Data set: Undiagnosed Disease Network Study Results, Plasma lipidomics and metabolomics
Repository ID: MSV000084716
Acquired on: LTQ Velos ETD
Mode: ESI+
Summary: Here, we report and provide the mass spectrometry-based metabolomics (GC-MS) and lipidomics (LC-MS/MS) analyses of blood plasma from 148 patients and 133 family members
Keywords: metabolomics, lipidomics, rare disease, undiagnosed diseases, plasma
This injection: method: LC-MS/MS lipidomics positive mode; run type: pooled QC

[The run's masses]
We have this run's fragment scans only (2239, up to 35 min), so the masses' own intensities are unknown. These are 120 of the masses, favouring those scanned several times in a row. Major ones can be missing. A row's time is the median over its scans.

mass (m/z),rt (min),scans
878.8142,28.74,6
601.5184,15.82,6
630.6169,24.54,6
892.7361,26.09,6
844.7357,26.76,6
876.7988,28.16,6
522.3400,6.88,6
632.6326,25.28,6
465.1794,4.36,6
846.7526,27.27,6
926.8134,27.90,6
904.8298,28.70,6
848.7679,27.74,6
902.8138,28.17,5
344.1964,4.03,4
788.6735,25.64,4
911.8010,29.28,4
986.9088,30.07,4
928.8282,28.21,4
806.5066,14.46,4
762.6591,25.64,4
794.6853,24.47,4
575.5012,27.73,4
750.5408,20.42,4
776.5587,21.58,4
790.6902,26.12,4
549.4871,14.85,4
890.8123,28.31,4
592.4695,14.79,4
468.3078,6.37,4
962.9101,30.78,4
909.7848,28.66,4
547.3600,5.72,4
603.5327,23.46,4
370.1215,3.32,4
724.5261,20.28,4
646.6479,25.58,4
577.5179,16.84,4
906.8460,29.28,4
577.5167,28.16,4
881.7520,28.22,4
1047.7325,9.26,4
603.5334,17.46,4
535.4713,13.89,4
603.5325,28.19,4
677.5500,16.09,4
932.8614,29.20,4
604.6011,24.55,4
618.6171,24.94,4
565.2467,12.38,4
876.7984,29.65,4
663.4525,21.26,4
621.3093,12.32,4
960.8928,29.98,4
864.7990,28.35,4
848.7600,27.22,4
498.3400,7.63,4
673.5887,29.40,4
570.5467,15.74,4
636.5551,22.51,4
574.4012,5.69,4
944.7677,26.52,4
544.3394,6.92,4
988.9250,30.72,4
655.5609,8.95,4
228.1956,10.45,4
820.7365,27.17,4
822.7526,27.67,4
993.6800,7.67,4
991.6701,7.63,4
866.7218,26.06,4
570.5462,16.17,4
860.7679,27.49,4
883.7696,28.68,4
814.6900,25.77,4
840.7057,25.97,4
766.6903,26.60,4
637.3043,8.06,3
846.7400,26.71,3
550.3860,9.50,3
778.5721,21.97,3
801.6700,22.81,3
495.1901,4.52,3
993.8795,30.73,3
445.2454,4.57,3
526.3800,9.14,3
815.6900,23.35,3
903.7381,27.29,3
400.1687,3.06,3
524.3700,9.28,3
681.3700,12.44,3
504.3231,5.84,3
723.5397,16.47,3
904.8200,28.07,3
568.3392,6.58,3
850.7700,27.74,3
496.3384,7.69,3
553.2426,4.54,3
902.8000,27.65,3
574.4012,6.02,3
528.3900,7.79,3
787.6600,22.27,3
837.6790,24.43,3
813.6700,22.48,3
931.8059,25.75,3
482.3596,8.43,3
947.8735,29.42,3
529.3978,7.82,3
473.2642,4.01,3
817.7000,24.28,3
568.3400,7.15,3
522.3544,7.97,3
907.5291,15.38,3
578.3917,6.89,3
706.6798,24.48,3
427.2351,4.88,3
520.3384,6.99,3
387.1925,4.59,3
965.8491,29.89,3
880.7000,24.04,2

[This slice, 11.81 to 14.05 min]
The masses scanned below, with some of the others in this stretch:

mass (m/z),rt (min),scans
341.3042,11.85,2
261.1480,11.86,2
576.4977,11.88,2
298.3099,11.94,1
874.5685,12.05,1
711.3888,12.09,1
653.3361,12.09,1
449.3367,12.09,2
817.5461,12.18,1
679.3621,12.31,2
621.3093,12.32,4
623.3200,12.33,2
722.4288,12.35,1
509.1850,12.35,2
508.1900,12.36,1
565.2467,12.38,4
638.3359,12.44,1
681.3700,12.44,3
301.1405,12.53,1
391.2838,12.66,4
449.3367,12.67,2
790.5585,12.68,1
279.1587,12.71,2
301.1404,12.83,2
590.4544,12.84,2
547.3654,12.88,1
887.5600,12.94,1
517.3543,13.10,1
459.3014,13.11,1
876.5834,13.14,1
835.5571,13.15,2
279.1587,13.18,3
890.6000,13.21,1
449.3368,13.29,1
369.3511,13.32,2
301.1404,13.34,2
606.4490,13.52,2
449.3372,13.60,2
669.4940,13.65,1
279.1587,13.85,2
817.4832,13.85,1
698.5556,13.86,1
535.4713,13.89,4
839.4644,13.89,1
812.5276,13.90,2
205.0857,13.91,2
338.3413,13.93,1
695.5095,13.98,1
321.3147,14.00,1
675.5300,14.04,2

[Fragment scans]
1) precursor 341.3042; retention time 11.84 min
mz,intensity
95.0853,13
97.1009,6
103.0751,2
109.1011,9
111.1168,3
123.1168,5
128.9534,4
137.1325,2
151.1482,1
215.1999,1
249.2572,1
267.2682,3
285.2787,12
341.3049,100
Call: Probably MG 18:0, C21H42O4, as [M+H-H2O]+.
Fragment ions: 95.0853: C7H11+ | 97.1009: C7H13+ | 103.0751: C5H11O2+ | 109.1011: C8H13+ | 111.1168: C8H15+ | 123.1168: C9H15+ | 137.1325: C10H17+ | 151.1482: C11H19+ | 215.1999: C13H27O2+ | 249.2572: C18H33+ (C3H8O3 lost) | 267.2682: C18H35O+ (C3H6O2 lost) | 285.2787: C18H37O2+ (C3H4O lost) | 341.3049: C21H41O3+ (precursor)

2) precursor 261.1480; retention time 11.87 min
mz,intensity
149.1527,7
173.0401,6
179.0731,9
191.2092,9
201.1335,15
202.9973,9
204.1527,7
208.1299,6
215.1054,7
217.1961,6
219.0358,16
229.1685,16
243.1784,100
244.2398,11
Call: Ion formula C16H21O3+; adduct and structure open. This scan alone may not settle the call. Some main peaks are unassigned, so the spectrum may be mixed.

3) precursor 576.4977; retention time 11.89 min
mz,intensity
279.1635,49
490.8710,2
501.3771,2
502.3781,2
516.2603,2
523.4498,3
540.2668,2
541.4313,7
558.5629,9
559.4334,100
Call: Best ion formula, uncertain: C36H66NO4+. This scan alone may not settle the call. Some main peaks are unassigned, so the spectrum may be mixed.

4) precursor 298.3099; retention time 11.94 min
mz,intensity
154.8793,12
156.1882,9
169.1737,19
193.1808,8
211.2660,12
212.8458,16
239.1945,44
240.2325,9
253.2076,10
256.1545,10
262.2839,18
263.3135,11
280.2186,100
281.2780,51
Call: Best ion formula, uncertain: C19H40NO+. Some main peaks are unassigned, so the spectrum may be mixed.

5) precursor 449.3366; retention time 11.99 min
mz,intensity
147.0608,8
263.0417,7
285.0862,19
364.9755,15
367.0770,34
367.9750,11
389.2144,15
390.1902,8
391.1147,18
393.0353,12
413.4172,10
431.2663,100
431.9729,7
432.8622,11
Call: Best ion formula, uncertain: C26H45N2O4+. This scan alone may not settle the call. Some main peaks are unassigned, so the spectrum may be mixed.

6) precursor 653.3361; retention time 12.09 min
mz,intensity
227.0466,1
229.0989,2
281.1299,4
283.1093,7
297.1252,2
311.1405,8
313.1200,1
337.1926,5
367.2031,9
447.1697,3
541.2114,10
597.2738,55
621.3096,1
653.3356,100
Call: Mass differences fit C4H8 to 597.2738. Candidate ion formulas, none certain: C34H55O8P2+ 0.37.

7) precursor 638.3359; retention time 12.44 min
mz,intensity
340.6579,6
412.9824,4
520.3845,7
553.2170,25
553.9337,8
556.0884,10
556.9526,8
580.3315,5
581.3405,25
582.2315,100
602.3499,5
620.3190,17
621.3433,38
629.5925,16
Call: Best ion formula, uncertain: C33H54NO7P2+. Another ion of the same compound would help confirm this. Some main peaks are unassigned, so the spectrum may be mixed.

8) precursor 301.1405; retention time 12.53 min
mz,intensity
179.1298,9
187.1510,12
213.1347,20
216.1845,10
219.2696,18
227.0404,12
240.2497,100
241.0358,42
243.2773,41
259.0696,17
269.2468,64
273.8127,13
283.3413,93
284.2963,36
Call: Best ion formula, uncertain: C16H22NaO4+. This scan alone may not settle the call. Some main peaks are unassigned, so the spectrum may be mixed.

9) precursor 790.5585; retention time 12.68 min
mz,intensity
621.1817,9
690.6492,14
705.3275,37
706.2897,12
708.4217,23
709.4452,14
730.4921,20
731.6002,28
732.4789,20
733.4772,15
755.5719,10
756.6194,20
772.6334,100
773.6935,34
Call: Best ion formula, uncertain: C42H81NO10P+. This scan alone may not settle the call. Some main peaks are unassigned, so the spectrum may be mixed.

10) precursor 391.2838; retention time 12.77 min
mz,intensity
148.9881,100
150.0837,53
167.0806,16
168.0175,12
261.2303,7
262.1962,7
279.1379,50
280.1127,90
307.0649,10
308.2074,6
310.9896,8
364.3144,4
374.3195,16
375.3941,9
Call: Best ion formula, uncertain: C24H39O4+. This scan alone may not settle the call. Some main peaks are unassigned, so the spectrum may be mixed.

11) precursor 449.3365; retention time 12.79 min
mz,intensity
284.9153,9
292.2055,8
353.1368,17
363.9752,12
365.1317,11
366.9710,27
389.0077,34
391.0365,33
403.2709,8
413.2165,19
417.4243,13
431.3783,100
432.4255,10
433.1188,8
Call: Best ion formula, uncertain: C26H45N2O4+. This scan alone may not settle the call. Some main peaks are unassigned, so the spectrum may be mixed.

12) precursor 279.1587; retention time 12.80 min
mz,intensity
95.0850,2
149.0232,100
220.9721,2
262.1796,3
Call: C16H23O4+; most likely C16H22O4 as [M+H]+. No structure assigned. Class: Benzene and substituted derivatives.
Fragment ions: 149.0232: C8H5O3+

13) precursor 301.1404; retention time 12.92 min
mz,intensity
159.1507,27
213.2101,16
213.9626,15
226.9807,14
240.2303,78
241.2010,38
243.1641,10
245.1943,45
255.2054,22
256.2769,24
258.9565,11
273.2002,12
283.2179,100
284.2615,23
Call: Best ion formula, uncertain: C16H22NaO4+. Some main peaks are unassigned, so the spectrum may be mixed.

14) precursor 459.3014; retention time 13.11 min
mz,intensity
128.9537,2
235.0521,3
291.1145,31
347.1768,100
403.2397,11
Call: Best ion formula, uncertain: C28H44O3P+. Class: Benzene and substituted derivatives.
Structure candidates for C28H43O3P [M+H]+, most likely first: 0.45 bis(2,4-ditert-butylphenyl) hydrogen phosphite, CC(C)(C)c1ccc(OP(O)Oc2ccc(C(C)(C)C)cc2C(C)(C)C)c(C(C)(C)C)c1 | 0.55 none of these
Fragment ions: 291.1145: C16H20O3P+ | 347.1768: C20H28O3P+ | 403.2397: C24H36O3P+ (C4H8 lost)

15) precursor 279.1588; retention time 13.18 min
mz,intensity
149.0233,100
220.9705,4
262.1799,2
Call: C16H23O4+; most likely C16H22O4 as [M+H]+. No structure assigned. Class: Benzene and substituted derivatives.
Fragment ions: 149.0233: C8H5O3+

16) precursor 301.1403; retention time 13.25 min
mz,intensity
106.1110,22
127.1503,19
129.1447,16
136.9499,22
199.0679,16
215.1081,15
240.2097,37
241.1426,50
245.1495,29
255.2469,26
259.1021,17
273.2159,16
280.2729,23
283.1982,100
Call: Best ion formula, uncertain: C16H22NaO4+. Some main peaks are unassigned, so the spectrum may be mixed.

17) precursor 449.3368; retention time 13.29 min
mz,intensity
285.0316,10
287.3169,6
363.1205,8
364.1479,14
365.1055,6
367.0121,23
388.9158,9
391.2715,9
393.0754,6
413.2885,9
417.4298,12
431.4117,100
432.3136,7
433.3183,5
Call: Best ion formula, uncertain: C26H45N2O4+. This scan alone may not settle the call. Some main peaks are unassigned, so the spectrum may be mixed.

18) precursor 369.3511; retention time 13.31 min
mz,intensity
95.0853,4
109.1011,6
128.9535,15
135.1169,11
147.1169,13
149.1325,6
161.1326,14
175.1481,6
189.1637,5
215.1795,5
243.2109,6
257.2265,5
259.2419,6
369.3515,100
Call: Tentatively Cholesterol, CC(C)CCCC(C)C1CCC2C3CC=C4CC(O)CCC4(C)C3CCC12C (C27H46O, [M+H-H2O]+). Class: Steroids and steroid derivatives.
Structure candidates for C27H46O [M+H-H2O]+, most likely first: 0.61 Cholesterol, CC(C)CCCC(C)C1CCC2C3CC=C4CC(O)CCC4(C)C3CCC12C | 0.39 none of these
Fragment ions: 95.0853: C7H11+ | 109.1011: C8H13+ | 135.1169: C10H15+ | 147.1169: C11H15+ | 149.1325: C11H17+ | 161.1326: C12H17+ | 175.1481: C13H19+ | 189.1637: C14H21+ | 215.1795: C16H23+ | 243.2109: C18H27+ | 257.2265: C19H29+ | 259.2419: C19H31+ | 369.3515: C27H45+ (precursor)

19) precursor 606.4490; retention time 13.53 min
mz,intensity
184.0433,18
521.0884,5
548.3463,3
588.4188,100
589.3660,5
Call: Ion formula C32H65NO7P+; adduct and structure open. This scan alone may not settle the call.

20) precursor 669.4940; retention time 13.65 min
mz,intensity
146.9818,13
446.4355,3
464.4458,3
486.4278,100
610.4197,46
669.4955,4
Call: Tentatively the lipid SM 30:1;O2 (C35H71N2O6P, [M+Na]+).
Fragment ions: 146.9818: C2H5NaO4P+ | 486.4278: C30H57NNaO2+ | 610.4197: C32H62NNaO6P+ (C3H9N lost) | 669.4955: C35H71N2NaO6P+ (precursor)

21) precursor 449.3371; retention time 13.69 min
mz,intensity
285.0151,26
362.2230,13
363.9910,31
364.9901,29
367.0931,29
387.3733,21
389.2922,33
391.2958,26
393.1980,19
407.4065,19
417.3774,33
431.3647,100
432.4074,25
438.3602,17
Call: Best ion formula, uncertain: C26H45N2O4+. This scan alone may not settle the call. Some main peaks are unassigned, so the spectrum may be mixed.

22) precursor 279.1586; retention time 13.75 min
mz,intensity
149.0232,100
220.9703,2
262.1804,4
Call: C16H23O4+; most likely C16H22O4 as [M+H]+. No structure assigned.
Fragment ions: 149.0232: C8H5O3+

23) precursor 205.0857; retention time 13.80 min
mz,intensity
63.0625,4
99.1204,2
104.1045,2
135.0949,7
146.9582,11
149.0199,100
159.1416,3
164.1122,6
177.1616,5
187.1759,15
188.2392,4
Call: Ion formula C12H13O3+; adduct and structure open. This scan alone may not settle the call. Some main peaks are unassigned, so the spectrum may be mixed.

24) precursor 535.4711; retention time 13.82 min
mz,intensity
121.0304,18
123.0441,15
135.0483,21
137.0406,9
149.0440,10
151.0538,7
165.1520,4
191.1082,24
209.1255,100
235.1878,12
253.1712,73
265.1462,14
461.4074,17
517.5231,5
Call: Ion formula C34H63O4+; adduct and structure open. This scan alone may not settle the call. Some main peaks are unassigned, so the spectrum may be mixed.

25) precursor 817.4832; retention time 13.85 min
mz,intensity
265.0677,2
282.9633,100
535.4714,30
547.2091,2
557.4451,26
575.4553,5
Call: Best ion formula, uncertain: C40H75NaO13P+. This scan alone may not settle the call.
Fragment ions: 575.4553: C34H65NaO3P+

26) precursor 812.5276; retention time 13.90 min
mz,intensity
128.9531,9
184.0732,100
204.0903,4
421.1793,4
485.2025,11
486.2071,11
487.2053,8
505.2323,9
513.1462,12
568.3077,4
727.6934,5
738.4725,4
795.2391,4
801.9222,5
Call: Best ion formula, uncertain: C40H79NO13P+. Another ion of the same compound would help confirm this.
Fragment ions: 184.0732: C5H15NO4P+ | 568.3077: C22H51NO13P+

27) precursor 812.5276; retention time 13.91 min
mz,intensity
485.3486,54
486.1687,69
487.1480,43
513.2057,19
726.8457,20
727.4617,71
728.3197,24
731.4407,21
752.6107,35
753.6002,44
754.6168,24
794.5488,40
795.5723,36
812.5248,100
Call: Best ion formula, uncertain: C40H79NO13P+. Another ion of the same compound would help confirm this.

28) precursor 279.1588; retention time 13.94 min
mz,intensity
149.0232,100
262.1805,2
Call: C16H23O4+; most likely C16H22O4 as [M+H]+. No structure assigned. Class: Benzene and substituted derivatives.
Structure candidates for C16H22O4 [M+H]+, most likely first: 0.27 Dibutyl phthalate, CCCCOC(=O)c1ccccc1C(=O)OCCCC | 0.06 Diisobutyl phthalate, CC(C)COC(=O)c1ccccc1C(=O)OCC(C)C | 0.06 Octyl hydrogen phthalate, CCCCCCCCOC(=O)c1ccccc1C(=O)O | 0.61 none of these
Fragment ions: 149.0232: C8H5O3+

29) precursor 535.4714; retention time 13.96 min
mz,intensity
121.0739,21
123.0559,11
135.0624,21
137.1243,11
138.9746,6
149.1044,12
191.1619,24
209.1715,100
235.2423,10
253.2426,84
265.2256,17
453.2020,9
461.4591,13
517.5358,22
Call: Ion formula C34H63O4+; adduct and structure open. This scan alone may not settle the call. Some main peaks are unassigned, so the spectrum may be mixed.

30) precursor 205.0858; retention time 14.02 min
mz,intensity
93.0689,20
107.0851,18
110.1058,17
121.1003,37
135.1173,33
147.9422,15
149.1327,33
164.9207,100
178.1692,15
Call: Ion formula C12H13O3+; adduct and structure open. This scan alone may not settle the call.

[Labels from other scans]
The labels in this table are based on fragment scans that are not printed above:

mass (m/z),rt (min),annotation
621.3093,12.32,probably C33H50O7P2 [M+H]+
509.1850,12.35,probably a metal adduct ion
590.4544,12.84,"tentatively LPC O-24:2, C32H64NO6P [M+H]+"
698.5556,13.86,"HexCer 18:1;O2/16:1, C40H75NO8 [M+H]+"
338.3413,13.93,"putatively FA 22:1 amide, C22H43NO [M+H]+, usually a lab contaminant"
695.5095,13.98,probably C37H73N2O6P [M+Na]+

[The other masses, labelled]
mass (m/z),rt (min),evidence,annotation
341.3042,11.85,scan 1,"likely MG 18:0, C21H42O4 [M+H-H2O]+"
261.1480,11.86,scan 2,probably C16H21O3+ (the spectrum may be mixed)
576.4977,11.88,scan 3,tentatively C36H66NO4+ (the spectrum may be mixed)
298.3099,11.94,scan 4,tentatively C19H40NO+ (the spectrum may be mixed)
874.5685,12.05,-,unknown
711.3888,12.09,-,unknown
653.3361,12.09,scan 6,unknown
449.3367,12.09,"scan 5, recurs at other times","tentatively C26H45N2O4+ (the spectrum may be mixed) (perhaps background, or a peak's tail)"
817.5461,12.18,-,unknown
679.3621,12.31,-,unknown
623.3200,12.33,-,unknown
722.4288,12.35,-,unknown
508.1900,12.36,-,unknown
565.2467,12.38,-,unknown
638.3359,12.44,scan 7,tentatively C33H54NO7P2+ (the spectrum may be mixed)
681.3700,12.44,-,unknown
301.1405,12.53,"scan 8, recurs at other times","tentatively C16H22NaO4+ (the spectrum may be mixed) (perhaps background, or a peak's tail)"
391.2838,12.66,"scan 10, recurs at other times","tentatively C24H39O4+ (the spectrum may be mixed) (perhaps background, or a peak's tail)"
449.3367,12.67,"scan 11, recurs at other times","tentatively C26H45N2O4+ (the spectrum may be mixed) (perhaps background, or a peak's tail)"
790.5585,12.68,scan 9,tentatively C42H81NO10P+ (the spectrum may be mixed)
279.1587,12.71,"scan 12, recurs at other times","probably C16H22O4 [M+H]+ (perhaps background, or a peak's tail)"
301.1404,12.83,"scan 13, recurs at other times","tentatively C16H22NaO4+ (the spectrum may be mixed) (perhaps background, or a peak's tail)"
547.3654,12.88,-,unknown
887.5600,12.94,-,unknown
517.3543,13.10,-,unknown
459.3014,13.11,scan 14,tentatively C28H44O3P+
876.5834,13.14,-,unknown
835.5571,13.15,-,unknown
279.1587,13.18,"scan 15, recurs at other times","probably C16H22O4 [M+H]+ (perhaps background, or a peak's tail)"
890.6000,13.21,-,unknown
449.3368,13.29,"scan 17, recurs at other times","tentatively C26H45N2O4+ (the spectrum may be mixed) (perhaps background, or a peak's tail)"
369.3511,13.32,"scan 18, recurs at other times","tentatively Cholesterol, C27H46O [M+H-H2O]+ (perhaps background, or a peak's tail)"
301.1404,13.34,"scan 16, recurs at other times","tentatively C16H22NaO4+ (the spectrum may be mixed) (perhaps background, or a peak's tail)"
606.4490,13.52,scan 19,probably C32H65NO7P+
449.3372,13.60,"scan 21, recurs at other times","tentatively C26H45N2O4+ (the spectrum may be mixed) (perhaps background, or a peak's tail)"
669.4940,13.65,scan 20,"tentatively SM 30:1;O2, C35H71N2O6P [M+Na]+"
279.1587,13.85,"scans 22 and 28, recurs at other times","probably C16H22O4 [M+H]+ (perhaps background, or a peak's tail)"
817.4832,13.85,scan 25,tentatively C40H75NaO13P+
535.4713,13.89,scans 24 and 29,probably C34H63O4+ (the spectrum may be mixed)
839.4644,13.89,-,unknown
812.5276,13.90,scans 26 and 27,tentatively C40H79NO13P+
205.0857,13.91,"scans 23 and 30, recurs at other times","probably C12H13O3+ (the spectrum may be mixed) (perhaps background, or a peak's tail)"
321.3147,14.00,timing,"probably [M+H-NH3]+ of the molecule that gives 338.3413 (putatively FA 22:1 amide), usually a lab contaminant"
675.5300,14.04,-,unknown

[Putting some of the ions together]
- At 13.93 min, 2 masses probably come from one molecule, putatively FA 22:1 amide (C22H43NO), usually a lab contaminant: 338.3413 [M+H]+ and 321.3147 [M+H-NH3]+.